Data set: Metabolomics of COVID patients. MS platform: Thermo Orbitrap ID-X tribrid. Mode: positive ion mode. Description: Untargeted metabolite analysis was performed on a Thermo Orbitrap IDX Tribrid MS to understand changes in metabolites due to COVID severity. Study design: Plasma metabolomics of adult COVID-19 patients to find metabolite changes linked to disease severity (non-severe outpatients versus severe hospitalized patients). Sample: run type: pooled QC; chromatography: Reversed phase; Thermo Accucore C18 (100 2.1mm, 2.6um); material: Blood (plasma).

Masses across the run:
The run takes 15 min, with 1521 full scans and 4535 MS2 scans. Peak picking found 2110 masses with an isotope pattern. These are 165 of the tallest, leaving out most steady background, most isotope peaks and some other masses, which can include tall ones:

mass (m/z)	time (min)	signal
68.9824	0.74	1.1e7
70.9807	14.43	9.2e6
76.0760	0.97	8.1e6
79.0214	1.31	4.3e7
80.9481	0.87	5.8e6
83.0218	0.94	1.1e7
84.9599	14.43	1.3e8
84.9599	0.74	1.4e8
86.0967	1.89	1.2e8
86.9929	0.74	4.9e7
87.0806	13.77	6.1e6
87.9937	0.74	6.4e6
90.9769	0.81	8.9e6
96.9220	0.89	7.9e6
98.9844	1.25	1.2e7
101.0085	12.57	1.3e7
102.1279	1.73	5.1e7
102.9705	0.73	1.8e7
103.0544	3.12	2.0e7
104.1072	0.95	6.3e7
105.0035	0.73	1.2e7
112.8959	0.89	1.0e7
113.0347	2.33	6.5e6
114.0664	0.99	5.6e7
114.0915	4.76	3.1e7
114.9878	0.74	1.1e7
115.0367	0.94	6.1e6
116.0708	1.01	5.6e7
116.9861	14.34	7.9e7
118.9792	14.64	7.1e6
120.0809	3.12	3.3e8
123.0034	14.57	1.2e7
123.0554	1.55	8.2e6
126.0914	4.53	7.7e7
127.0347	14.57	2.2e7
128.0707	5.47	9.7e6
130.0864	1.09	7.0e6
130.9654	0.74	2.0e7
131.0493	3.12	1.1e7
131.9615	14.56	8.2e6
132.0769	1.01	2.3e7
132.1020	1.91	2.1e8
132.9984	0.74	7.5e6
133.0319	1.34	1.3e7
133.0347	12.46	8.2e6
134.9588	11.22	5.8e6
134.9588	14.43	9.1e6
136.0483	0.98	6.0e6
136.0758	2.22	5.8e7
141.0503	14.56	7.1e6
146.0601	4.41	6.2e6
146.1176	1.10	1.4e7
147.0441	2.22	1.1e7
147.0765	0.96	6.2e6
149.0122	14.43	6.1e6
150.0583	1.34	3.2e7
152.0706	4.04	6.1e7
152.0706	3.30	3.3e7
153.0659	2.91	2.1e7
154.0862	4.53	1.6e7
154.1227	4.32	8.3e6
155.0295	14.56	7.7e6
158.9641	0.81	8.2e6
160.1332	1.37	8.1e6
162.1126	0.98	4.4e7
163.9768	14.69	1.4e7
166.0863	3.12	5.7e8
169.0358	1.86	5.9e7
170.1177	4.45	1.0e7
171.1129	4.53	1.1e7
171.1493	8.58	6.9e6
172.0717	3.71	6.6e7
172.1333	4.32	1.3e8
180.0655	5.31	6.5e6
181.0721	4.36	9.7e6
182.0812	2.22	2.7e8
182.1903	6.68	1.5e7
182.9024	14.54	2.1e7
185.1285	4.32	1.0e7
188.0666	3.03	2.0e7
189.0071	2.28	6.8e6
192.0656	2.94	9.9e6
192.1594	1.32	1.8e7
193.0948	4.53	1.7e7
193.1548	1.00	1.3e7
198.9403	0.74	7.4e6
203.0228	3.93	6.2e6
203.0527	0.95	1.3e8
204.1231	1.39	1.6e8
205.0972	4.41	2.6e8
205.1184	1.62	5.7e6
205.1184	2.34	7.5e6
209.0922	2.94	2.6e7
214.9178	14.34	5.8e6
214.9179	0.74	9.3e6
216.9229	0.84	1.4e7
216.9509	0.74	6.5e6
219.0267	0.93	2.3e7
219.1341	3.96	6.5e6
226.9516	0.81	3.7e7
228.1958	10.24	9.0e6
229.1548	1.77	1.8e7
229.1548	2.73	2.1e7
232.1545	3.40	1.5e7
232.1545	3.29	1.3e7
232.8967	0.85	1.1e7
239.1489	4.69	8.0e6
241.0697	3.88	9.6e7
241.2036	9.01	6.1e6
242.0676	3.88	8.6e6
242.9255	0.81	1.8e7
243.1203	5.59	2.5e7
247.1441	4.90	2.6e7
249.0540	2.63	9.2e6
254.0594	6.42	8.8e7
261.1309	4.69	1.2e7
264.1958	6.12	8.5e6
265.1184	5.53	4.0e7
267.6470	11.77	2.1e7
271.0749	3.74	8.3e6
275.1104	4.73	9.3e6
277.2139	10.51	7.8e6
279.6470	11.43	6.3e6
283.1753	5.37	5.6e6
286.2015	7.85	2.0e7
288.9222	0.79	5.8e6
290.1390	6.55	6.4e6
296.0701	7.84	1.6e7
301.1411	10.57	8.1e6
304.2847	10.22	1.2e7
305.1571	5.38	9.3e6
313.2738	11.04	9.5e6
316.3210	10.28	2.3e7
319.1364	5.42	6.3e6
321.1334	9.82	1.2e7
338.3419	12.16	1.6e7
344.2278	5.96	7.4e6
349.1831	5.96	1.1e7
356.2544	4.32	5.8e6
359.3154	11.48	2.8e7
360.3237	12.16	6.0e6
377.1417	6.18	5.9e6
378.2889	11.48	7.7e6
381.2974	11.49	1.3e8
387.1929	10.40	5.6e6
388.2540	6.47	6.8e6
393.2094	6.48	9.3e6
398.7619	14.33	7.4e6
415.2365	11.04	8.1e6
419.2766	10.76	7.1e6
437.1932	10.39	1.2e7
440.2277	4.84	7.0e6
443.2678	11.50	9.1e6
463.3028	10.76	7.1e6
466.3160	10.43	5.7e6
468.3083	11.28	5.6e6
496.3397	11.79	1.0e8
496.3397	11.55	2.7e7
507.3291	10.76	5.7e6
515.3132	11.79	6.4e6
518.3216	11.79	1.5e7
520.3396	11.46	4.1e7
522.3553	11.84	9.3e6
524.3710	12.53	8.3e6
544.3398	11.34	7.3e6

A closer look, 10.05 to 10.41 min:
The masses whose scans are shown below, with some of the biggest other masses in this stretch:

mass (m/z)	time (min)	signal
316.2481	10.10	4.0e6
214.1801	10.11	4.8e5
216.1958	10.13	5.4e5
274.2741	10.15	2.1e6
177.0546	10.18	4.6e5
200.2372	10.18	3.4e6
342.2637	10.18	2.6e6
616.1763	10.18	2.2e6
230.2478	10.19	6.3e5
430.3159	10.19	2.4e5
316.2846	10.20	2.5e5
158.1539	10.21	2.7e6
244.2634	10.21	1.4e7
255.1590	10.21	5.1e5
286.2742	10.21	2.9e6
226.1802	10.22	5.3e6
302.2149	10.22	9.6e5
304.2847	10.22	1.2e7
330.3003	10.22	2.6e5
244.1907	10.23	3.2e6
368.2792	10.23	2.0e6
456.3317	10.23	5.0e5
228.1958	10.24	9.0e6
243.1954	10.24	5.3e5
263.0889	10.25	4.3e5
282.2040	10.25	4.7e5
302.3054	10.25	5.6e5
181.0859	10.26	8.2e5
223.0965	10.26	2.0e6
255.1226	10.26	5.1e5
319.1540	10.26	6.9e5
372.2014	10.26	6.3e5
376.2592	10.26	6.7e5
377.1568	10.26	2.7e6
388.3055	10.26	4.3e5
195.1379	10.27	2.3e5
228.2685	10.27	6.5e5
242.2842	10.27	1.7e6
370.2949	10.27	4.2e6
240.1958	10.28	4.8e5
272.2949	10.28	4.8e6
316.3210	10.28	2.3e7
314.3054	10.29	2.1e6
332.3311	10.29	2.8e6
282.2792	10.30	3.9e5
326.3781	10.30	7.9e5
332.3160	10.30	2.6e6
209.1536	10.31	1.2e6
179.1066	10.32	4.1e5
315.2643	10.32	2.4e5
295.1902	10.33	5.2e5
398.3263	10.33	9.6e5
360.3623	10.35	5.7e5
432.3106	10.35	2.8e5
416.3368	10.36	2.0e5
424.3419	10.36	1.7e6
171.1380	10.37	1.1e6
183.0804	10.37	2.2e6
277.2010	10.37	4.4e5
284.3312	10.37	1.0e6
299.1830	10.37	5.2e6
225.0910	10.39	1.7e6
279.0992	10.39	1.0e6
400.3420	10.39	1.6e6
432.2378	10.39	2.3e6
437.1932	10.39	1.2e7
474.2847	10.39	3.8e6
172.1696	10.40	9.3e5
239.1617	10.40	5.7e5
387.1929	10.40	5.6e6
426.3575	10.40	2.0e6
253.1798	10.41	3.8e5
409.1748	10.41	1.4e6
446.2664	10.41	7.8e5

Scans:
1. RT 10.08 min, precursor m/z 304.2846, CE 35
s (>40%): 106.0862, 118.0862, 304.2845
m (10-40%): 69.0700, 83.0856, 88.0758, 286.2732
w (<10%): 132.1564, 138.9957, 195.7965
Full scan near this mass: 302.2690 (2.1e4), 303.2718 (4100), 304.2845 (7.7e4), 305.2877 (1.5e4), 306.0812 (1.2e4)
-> Likely formula C17H37NO3 ([M+H]+, ion C17H38NO3+). (p = 0.90).
Candidates for C17H37NO3 [M+H]+, with the chance of each:
  CCCCCCCCCCCC(O)CN(CCO)CCO (in silico) (0.14)
  CCCCCCCCCC(O)CCCN(CCO)CCO (in silico) (0.03)
  none of these (0.83)
Assigned peaks:
  69.0700: C5H9+
  83.0856: C6H11+
  88.0758: C4H10NO+
  106.0862: C4H12NO2+
  118.0862: C5H12NO2+
  286.2732: C17H36NO2+ (H2O lost)
  304.2845: precursor

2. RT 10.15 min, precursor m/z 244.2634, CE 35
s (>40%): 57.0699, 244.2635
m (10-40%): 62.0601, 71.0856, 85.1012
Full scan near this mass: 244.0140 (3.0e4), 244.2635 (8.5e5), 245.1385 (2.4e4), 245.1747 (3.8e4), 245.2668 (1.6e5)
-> The ion is C15H34NO+. (p = 1.00).
Assigned peaks:
  57.0699: C4H9+
  62.0601: C2H8NO+
  71.0856: C5H11+
  85.1012: C6H13+
  244.2635: precursor

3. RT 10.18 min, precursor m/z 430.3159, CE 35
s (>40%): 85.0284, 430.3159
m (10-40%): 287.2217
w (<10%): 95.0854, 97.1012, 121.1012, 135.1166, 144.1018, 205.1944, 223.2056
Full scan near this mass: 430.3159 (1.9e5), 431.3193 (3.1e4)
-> Level 3: CAR 16:1;O2 | C23H43NO6 | [M+H]+. The places of the oxygens and of any double bond are not determined.
Assigned peaks:
  85.0284: C4H5O2+
  95.0854: C7H11+
  97.1012: C7H13+
  121.1012: C9H13+
  135.1166: C10H15+
  144.1018: C7H14NO2+
  205.1944: C15H25+
  223.2056: C15H27O+
  287.2217: C16H31O4+
  430.3159: precursor

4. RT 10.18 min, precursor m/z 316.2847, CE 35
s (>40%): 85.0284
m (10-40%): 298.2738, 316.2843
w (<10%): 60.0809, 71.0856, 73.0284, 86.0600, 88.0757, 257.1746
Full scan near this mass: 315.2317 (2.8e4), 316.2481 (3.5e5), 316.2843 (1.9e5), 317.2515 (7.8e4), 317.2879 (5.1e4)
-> The ion is C18H38NO3+. This ion alone may not settle the call. (p = 0.91).
Assigned peaks:
  60.0809: C3H10N+
  71.0856: C5H11+
  73.0284: C3H5O2+
  85.0284: C4H5O2+
  86.0600: C4H8NO+
  88.0757: C4H10NO+
  298.2738: C18H36NO2+ (H2O lost)
  316.2843: precursor

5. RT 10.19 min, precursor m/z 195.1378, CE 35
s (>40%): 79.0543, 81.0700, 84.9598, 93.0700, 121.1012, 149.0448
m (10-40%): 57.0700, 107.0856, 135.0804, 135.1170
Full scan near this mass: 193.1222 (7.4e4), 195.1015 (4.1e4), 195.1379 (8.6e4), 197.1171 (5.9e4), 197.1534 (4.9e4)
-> The ion is C12H19O2+. (p = 0.92).
Candidates for C12H18O2 [M+H]+, with the chance of each:
  C=C(C)C1CC=C(C)C(OC(C)=O)C1 (0.13)
  (4-prop-1-en-2-ylcyclohexen-1-yl)methyl acetate, C=C(C)C1CC=C(COC(C)=O)CC1 (0.04)
  C=C1CC(OC(C)=O)C2(C(C)C)CC12 (0.04)
  none of these (0.79)
Assigned peaks:
  57.0700: C4H9+
  79.0543: C6H7+
  81.0700: C6H9+
  93.0700: C7H9+
  107.0856: C8H11+ (C4H8O2 lost)
  121.1012: C9H13+ (C3H6O2 lost)
  135.0804: C9H11O+ (C3H8O lost)
  135.1170: C10H15+ (C2H4O2 lost)

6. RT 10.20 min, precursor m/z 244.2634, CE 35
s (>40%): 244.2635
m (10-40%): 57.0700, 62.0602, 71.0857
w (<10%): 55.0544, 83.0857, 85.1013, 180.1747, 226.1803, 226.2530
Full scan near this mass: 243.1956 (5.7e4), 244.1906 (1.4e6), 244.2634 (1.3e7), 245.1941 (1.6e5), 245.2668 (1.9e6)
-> Likely formula C15H33NO ([M+H]+, ion C15H34NO+). (p = 0.94).
Candidates for C15H33NO [M+H]+, with the chance of each:
  2-(tridecan-2-ylamino)ethanol, CCCCCCCCCCCC(C)NCCO (0.23)
  none of these (0.77)
Assigned peaks:
  55.0544: C4H7+
  57.0700: C4H9+
  62.0602: C2H8NO+
  71.0857: C5H11+
  83.0857: C6H11+
  85.1013: C6H13+
  226.2530: C15H32N+ (H2O lost)
  244.2635: precursor

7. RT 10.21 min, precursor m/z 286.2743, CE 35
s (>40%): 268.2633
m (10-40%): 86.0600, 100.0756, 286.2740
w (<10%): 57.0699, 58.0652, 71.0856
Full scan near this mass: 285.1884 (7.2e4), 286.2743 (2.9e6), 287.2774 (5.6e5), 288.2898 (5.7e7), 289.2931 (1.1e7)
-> Comes out with scan 1, whose fragments include this mass, so it may be a piece formed before the scan. Without that clue: Likely formula C17H35NO2 ([M+H]+, ion C17H36NO2+). (p = 0.90).
Assigned peaks:
  57.0699: C4H9+
  58.0652: C3H8N+
  71.0856: C5H11+
  86.0600: C4H8NO+
  100.0756: C5H10NO+
  268.2633: C17H34NO+ (H2O lost)
  286.2740: precursor

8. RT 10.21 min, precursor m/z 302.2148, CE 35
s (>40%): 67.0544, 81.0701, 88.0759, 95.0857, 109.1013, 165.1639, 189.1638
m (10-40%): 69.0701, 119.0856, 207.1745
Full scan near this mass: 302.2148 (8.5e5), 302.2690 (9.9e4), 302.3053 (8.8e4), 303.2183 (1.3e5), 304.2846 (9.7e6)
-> Ion formula probably C16H32NO2S+. (p = 0.81).
Assigned peaks:
  67.0544: C5H7+
  69.0701: C5H9+
  81.0701: C6H9+
  88.0759: C4H10NO+
  95.0857: C7H11+
  109.1013: C8H13+
  119.0856: C9H11+
  165.1639: C12H21+
  189.1638: C14H21+
  207.1745: C14H23O+

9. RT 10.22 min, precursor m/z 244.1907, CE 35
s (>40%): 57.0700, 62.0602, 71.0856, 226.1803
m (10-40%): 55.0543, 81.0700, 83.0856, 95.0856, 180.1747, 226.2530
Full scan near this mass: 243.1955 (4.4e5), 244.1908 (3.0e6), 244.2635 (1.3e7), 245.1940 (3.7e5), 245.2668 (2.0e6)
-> Likely formula C13H25NO3 ([M+H]+, ion C13H26NO3+). (p = 0.91).
Assigned peaks:
  55.0543: C4H7+
  57.0700: C4H9+
  62.0602: C2H8NO+
  71.0856: C5H11+
  81.0700: C6H9+
  83.0856: C6H11+
  95.0856: C7H11+
  180.1747: C12H22N+ (CH2O2 + H2O lost)
  226.1803: C13H24NO2+ (H2O lost)

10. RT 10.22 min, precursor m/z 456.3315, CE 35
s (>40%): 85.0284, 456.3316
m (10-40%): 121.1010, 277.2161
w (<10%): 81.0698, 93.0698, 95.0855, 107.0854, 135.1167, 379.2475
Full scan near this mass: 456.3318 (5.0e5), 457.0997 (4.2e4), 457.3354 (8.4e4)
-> Level 3: CAR 18:2;O2 | C25H45NO6 | [M+H]+.
Assigned peaks:
  81.0698: C6H9+
  85.0284: C4H5O2+
  93.0698: C7H9+
  95.0855: C7H11+
  107.0854: C8H11+
  121.1010: C9H13+
  135.1167: C10H15+
  277.2161: C18H29O2+
  379.2475: C22H35O5+
  456.3316: precursor

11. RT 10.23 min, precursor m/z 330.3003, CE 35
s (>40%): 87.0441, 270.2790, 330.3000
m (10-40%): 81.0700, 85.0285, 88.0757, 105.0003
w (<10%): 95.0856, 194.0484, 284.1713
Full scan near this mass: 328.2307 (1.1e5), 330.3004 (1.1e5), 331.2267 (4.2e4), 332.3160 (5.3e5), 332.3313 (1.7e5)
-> Ion formula probably C19H40NO3+. (p = 0.82).
Assigned peaks:
  81.0700: C6H9+
  85.0285: C4H5O2+
  87.0441: C4H7O2+
  88.0757: C4H10NO+
  95.0856: C7H11+
  270.2790: C17H36NO+ (C2H4O2 lost)
  330.3000: precursor

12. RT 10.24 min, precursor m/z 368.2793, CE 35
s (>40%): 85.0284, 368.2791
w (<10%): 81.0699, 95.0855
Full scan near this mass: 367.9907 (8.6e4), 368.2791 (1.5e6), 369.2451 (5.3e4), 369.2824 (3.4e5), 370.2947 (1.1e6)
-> acylcarnitine; CAR 14:2; C21H37NO4; [M+H]+.
Assigned peaks:
  81.0699: C6H9+
  85.0284: C4H5O2+
  95.0855: C7H11+
  368.2791: precursor

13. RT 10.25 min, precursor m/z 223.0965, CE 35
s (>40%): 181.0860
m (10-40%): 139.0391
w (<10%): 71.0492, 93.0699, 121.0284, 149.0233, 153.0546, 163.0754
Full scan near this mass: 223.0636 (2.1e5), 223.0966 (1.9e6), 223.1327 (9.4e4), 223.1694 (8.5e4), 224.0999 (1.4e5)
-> The ion is C12H15O4+. (p = 1.00). Likely class: Fatty Acyls.
Assigned peaks:
  71.0492: C4H7O+
  93.0699: C7H9+
  121.0284: C7H5O2+
  139.0391: C7H7O3+ (C5H8O lost)
  149.0233: C8H5O3+ (C4H10O lost)
  153.0546: C8H9O3+ (C4H6O lost)
  163.0754: C10H11O2+ (C2H4O2 lost)
  181.0860: C10H13O3+ (C2H2O lost)

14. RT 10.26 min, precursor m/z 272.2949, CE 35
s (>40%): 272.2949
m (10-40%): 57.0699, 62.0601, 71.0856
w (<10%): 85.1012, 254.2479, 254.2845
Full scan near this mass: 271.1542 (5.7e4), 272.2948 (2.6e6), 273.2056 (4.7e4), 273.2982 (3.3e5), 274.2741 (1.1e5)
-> Likely formula C17H37NO ([M+H]+, ion C17H38NO+). (p = 0.99).
Candidates for C17H37NO [M+H]+, with the chance of each:
  CCCCCCCCCCCCCC(C)NCCO (in silico) (0.12)
  2-pentadecoxyethanamine, CCCCCCCCCCCCCCCOCCN (0.10)
  none of these (0.78)
Assigned peaks:
  57.0699: C4H9+
  62.0601: C2H8NO+
  71.0856: C5H11+
  85.1012: C6H13+
  254.2845: C17H36N+ (H2O lost)
  272.2949: precursor

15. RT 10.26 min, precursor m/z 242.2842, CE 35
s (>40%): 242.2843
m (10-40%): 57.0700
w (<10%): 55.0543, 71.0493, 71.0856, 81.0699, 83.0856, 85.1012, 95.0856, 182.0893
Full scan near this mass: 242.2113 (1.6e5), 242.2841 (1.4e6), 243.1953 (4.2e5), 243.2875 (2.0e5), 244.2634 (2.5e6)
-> The ion is C16H36N+. (p = 1.00). Likely class: Organonitrogen compounds.
Assigned peaks:
  55.0543: C4H7+
  57.0700: C4H9+
  71.0856: C5H11+
  83.0856: C6H11+
  85.1012: C6H13+
  242.2843: precursor

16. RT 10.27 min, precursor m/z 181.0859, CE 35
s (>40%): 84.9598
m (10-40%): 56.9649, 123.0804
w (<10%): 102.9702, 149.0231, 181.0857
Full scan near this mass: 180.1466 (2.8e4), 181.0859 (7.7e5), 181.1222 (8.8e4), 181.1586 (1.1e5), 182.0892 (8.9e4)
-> Elutes with scan 13, whose fragments include this mass, so it may be a piece formed before the scan. From this scan alone: Ion formula probably C10H13O3+. Possibly formed in the source. Much of the strong signal is not assigned to this ion.

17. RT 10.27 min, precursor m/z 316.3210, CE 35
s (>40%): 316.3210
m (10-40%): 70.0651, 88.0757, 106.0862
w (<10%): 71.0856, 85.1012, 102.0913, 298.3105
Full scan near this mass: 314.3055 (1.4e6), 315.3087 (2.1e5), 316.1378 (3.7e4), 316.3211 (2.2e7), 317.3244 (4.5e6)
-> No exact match. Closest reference: 2,2'-(Tetradecylimino)diethanol, CCCCCCCCCCCCCCN(CCO)CCO ([M+H]+ 302.3054), shifted by +14.0157 (+CH2). (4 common, 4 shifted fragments) Formula C19H41NO2, [M+H]+. Likely change: one more CH2 (methylated form or homolog). Treat the relationship as a lead only.
Assigned peaks:
  70.0651: C4H8N+
  71.0856: C5H11+
  85.1012: C6H13+
  88.0757: C4H10NO+
  102.0913: C5H12NO+
  106.0862: C4H12NO2+
  298.3105: C19H40NO+ (H2O lost)
  316.3210: precursor

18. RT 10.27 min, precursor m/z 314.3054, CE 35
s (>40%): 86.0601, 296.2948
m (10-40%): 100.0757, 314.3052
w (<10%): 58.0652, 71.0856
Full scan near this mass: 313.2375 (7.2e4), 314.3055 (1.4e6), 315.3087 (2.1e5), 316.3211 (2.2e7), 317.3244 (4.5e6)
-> Likely formula C19H39NO2 ([M+H]+, ion C19H40NO2+). (p = 0.87).
Assigned peaks:
  58.0652: C3H8N+
  71.0856: C5H11+
  86.0601: C4H8NO+
  100.0757: C5H10NO+
  296.2948: C19H38NO+ (H2O lost)
  314.3052: precursor

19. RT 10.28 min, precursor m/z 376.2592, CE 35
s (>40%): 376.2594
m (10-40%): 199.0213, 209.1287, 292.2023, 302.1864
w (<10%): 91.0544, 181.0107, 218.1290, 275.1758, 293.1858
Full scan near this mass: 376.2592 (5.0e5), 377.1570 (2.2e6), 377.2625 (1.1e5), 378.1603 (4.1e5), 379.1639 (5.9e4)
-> Ion formula probably C21H34N3O3+. The call may need more than this one scan. (p = 0.68).
Candidates for C21H33N3O3 [M+H]+, with the chance of each:
  CC(C)(C)C(=O)Nc1cc(NC(=O)C(C)(C)C)cc(NC(=O)C(C)(C)C)c1 (0.33)
  N-[3,5-bis(2-methylbutanoylamino)phenyl]-2-methylbutanamide, CCC(C)C(=O)Nc1cc(NC(=O)C(C)CC)cc(NC(=O)C(C)CC)c1 (0.03)
  none of these (0.64)
Assigned peaks:
  91.0544: C7H7+
  209.1287: C11H17N2O2+
  218.1290: C12H16N3O+
  275.1758: C16H23N2O2+
  292.2023: C16H26N3O2+ (C5H8O lost)
  293.1858: C16H25N2O3+ (C5H9N lost)
  302.1864: C17H24N3O2+ (C4H10O lost)
  376.2594: precursor

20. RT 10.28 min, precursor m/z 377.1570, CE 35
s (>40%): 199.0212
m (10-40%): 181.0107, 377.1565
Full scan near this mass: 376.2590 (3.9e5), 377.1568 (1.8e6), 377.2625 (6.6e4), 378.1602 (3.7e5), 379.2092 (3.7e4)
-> Ion formula probably C18H26NaO7+. (p = 0.74).
Candidates for C18H26O7 [M+Na]+, with the chance of each:
  Propofol .beta.-Glucuronide, CC(C)c1cccc(C(C)C)c1OC1OC(C(=O)O)C(O)C(O)C1O (0.18)
  none of these (0.82)
Assigned peaks:
  181.0107: C6H6NaO5+
  199.0212: C6H8NaO6+
  377.1565: precursor

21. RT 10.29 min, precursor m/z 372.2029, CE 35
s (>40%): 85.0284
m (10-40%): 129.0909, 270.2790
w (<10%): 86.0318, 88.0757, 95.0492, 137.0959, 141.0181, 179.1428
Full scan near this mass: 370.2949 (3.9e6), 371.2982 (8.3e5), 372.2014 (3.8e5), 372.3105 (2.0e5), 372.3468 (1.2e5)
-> Ion formula probably C18H30NO7+. This ion alone may not settle the call. (p = 0.65) The spectrum may be mixed.
Assigned peaks:
  85.0284: C4H5O2+
  95.0492: C6H7O+
  129.0909: C7H13O2+
  137.0959: C9H13O+
  141.0181: C6H5O4+
  179.1428: C12H19O+

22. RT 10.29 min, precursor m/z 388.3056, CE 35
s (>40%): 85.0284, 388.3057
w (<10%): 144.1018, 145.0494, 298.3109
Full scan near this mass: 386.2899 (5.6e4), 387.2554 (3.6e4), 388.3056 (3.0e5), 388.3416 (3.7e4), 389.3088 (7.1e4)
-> [M+H]+ of CAR 14:0;O, C21H41NO5 (rule-based lipid annotation).
Assigned peaks:
  85.0284: C4H5O2+
  144.1018: C7H14NO2+
  145.0494: C6H9O4+
  298.3109: C19H40NO+ (C2H2O4 lost)
  388.3057: precursor

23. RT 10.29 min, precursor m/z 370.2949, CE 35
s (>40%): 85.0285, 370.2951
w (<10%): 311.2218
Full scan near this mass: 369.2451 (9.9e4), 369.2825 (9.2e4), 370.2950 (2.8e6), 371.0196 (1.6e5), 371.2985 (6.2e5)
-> acylcarnitine; CAR 14:1; C21H39NO4; [M+H]+.
Assigned peaks:
  85.0285: C4H5O2+
  311.2218: C18H31O4+ (C3H9N lost)
  370.2951: precursor

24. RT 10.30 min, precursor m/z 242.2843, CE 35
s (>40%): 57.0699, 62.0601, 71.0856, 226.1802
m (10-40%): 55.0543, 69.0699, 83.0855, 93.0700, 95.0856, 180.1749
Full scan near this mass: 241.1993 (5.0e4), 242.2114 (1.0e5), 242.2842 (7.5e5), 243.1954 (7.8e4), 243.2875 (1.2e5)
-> The ion is C16H36N+.

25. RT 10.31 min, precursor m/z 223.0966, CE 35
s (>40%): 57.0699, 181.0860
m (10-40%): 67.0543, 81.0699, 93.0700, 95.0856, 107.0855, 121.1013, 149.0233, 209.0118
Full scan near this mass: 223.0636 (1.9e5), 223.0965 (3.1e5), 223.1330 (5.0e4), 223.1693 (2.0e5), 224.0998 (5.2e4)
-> Likely formula C12H14O4 ([M+H]+, ion C12H15O4+). (p = 0.86) The spectrum may be mixed.
Assigned peaks:
  57.0699: C4H9+
  67.0543: C5H7+
  81.0699: C6H9+
  93.0700: C7H9+
  95.0856: C7H11+
  107.0855: C8H11+
  121.1013: C9H13+
  149.0233: C8H5O3+ (C4H10O lost)
  181.0860: C10H13O3+ (C2H2O lost)

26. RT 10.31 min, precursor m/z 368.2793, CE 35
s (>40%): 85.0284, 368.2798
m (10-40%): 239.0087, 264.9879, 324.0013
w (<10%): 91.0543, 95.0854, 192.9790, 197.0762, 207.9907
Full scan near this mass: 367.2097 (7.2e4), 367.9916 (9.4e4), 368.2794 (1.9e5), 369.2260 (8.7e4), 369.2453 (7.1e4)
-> Ion formula probably C21H38NO4+. (p = 0.88). Likely class: Fatty Acyls.
Assigned peaks:
  85.0284: C4H5O2+
  91.0543: C7H7+
  95.0854: C7H11+
  368.2798: precursor

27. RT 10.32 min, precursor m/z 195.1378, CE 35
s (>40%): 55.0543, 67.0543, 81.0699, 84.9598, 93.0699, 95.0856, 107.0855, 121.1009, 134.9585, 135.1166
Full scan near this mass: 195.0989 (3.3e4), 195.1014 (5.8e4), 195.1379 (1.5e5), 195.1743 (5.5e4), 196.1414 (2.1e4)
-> Likely formula C12H18O2 ([M+H]+, ion C12H19O2+). (p = 0.84).
Candidates for C12H18O2 [M+H]+, with the chance of each:
  C=C(C)C1CC=C(C)C(OC(C)=O)C1 (0.12)
  2,9-dimethyldeca-2,8-dienedial, CC(C=O)=CCCCCC=C(C)C=O (0.04)
  none of these (0.84)
Assigned peaks:
  55.0543: C4H7+
  67.0543: C5H7+
  81.0699: C6H9+
  93.0699: C7H9+
  95.0856: C7H11+
  107.0855: C8H11+ (C4H8O2 lost)
  121.1009: C9H13+ (C3H6O2 lost)
  135.1166: C10H15+ (C2H4O2 lost)

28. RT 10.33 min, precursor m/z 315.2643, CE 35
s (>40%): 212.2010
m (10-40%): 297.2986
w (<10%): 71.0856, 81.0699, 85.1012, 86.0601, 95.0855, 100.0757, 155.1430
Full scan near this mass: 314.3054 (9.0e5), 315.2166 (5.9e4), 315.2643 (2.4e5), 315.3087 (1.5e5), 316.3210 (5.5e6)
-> [M+H]+ of C17H34N2O3; best candidate, uncertain: 2-[3-(decanoylamino)propyl-dimethylazaniumyl]acetate, CCCCCCCCCC(=O)NCCC[N+](C)(C)CC(=O)[O-]. (p = 0.61) Likely class: Carboxylic acids and derivatives. The spectrum may be mixed.
Candidates for C17H34N2O3 [M+H]+, with the chance of each:
  2-[3-(decanoylamino)propyl-dimethylazaniumyl]acetate, CCCCCCCCCC(=O)NCCC[N+](C)(C)CC(=O)[O-] (0.61)
  none of these (0.39)
Assigned peaks:
  71.0856: C5H11+
  81.0699: C6H9+
  85.1012: C6H13+
  86.0601: C4H8NO+
  95.0855: C7H11+
  100.0757: C5H10NO+
  155.1430: C10H19O+
  212.2010: C13H26NO+

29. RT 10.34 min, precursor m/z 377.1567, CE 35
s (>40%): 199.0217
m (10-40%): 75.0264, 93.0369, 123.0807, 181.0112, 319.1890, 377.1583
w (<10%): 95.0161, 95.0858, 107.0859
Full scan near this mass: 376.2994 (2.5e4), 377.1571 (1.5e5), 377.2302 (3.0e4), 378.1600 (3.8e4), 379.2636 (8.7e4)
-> Ion formula probably C18H26NaO7+. (p = 0.55).
Assigned peaks:
  95.0858: C7H11+
  107.0859: C8H11+
  123.0807: C8H11O+
  181.0112: C6H6NaO5+
  199.0217: C6H8NaO6+
  377.1583: precursor

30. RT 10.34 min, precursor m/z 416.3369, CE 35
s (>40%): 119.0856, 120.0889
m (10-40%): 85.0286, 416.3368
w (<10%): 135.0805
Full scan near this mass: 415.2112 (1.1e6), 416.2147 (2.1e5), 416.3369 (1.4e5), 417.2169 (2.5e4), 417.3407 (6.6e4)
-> Ion formula probably C23H46NO5+. This ion alone may not settle the call. (p = 0.56) The spectrum may be mixed.
Assigned peaks:
  85.0286: C4H5O2+
  119.0856: C9H11+
  135.0805: C9H11O+
  416.3368: precursor

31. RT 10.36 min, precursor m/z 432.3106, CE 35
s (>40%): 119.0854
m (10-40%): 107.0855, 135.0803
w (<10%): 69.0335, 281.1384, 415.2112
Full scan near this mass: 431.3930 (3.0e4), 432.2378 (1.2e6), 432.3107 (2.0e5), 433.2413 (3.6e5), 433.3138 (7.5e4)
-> The ion is C26H42NO4+. (p = 1.00). Likely class: Steroids and steroid derivatives.
Assigned peaks:
  69.0335: C4H5O+
  107.0855: C8H11+
  119.0854: C9H11+
  135.0803: C9H11O+

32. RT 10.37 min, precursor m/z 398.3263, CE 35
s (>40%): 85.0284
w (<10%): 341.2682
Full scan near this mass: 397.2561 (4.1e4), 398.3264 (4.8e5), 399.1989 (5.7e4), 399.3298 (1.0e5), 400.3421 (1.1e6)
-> The ion is C23H44NO4+. (p = 1.00). Likely class: Fatty Acyls.
Assigned peaks:
  85.0284: C4H5O2+
  341.2682: C20H37O4+ (C3H7N lost)

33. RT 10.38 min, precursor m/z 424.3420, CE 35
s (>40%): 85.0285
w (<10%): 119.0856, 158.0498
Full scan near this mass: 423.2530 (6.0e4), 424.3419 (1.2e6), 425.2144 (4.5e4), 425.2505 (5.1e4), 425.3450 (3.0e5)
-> The ion is C25H46NO4+. (p = 1.00).
Assigned peaks:
  85.0285: C4H5O2+
  119.0856: C9H11+

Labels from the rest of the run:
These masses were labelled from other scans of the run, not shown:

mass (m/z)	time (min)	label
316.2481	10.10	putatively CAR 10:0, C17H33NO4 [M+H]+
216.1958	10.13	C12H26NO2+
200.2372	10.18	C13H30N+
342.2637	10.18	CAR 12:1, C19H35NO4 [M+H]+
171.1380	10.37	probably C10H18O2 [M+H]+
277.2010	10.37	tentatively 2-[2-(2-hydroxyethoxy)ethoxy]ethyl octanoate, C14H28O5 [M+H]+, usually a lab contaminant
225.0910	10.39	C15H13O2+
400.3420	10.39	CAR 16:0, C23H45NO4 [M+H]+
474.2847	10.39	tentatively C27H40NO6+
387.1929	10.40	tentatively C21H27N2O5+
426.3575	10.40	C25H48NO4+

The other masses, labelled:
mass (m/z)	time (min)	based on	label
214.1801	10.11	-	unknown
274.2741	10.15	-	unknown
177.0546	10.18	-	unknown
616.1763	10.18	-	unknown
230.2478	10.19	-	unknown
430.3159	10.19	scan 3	CAR 16:1;O2, C23H43NO6 [M+H]+
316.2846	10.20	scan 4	probably C18H38NO3+
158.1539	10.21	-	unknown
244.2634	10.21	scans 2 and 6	probably C15H33NO [M+H]+
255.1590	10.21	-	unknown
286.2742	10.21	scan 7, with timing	C17H36NO2+, probably an in-source fragment of the molecule that gives 304.2847 (C17H37NO3)
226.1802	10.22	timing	probably [M+H-H2O]+ of the molecule that gives 244.1907 (C13H25NO3)
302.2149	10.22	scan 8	tentatively C16H32NO2S+
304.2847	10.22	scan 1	probably C17H37NO3 [M+H]+
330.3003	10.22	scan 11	tentatively C19H40NO3+
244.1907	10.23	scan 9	probably C13H25NO3 [M+H]+
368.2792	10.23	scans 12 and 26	CAR 14:2, C21H37NO4 [M+H]+
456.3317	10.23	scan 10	CAR 18:2;O2, C25H45NO6 [M+H]+
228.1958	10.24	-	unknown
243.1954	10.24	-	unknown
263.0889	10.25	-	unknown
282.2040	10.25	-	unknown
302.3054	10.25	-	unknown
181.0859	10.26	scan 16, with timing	C10H13O3+, probably an in-source fragment of the molecule that gives 223.0965 (C12H14O4)
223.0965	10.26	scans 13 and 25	probably C12H14O4 [M+H]+ (the spectrum may be mixed)
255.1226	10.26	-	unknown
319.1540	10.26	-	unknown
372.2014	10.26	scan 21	tentatively C18H30NO7+ (the spectrum may be mixed)
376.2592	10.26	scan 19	tentatively C21H34N3O3+
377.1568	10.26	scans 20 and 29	tentatively C18H26NaO7+
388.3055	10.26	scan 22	CAR 14:0;O, C21H41NO5 [M+H]+
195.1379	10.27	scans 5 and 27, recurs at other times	probably C12H18O2 [M+H]+ (perhaps background, or a peak's tail)
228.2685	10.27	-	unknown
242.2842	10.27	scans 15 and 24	C16H36N+
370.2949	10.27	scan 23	CAR 14:1, C21H39NO4 [M+H]+, though it lies in a PEG-type series
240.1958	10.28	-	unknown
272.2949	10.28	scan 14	probably C17H37NO [M+H]+
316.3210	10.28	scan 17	probably C19H41NO2 [M+H]+
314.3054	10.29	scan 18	probably C19H39NO2 [M+H]+
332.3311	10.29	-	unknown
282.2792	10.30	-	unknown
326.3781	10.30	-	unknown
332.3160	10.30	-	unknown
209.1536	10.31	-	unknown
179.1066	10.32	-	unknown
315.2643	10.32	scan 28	tentatively 2-[3-(decanoylamino)propyl-dimethylazaniumyl]acetate, C17H34N2O3 [M+H]+ (the spectrum may be mixed), usually a lab contaminant
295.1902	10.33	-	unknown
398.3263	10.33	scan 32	C23H44NO4+
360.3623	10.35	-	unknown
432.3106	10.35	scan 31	C26H42NO4+
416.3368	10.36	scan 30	tentatively C23H46NO5+ (the spectrum may be mixed)
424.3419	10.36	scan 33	C25H46NO4+
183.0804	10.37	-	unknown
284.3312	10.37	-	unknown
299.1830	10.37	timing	probably [M+Na]+ of the molecule that gives 277.2010 (tentatively 2-[2-(2-hydroxyethoxy)ethoxy]ethyl octanoate), usually a lab contaminant
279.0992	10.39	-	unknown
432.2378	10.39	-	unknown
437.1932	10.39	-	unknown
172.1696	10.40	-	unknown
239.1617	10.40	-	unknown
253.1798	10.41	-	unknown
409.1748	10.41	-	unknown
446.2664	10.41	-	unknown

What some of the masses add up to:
- At 10.22 min, 2 masses probably come from one molecule, C17H37NO3: 304.2847 [M+H]+ and 286.2742 fragment.
- At 10.23 min, 2 masses probably come from one molecule, C13H25NO3: 244.1907 [M+H]+ and 226.1802 [M+H-H2O]+.
- At 10.26 min, 2 masses probably come from one molecule, C12H14O4: 223.0965 [M+H]+ and 181.0859 fragment.
- At 10.37 min, 2 masses probably come from one molecule, tentatively 2-[2-(2-hydroxyethoxy)ethoxy]ethyl octanoate (C14H28O5), usually a lab contaminant: 277.2010 [M+H]+ and 299.1830 [M+Na]+.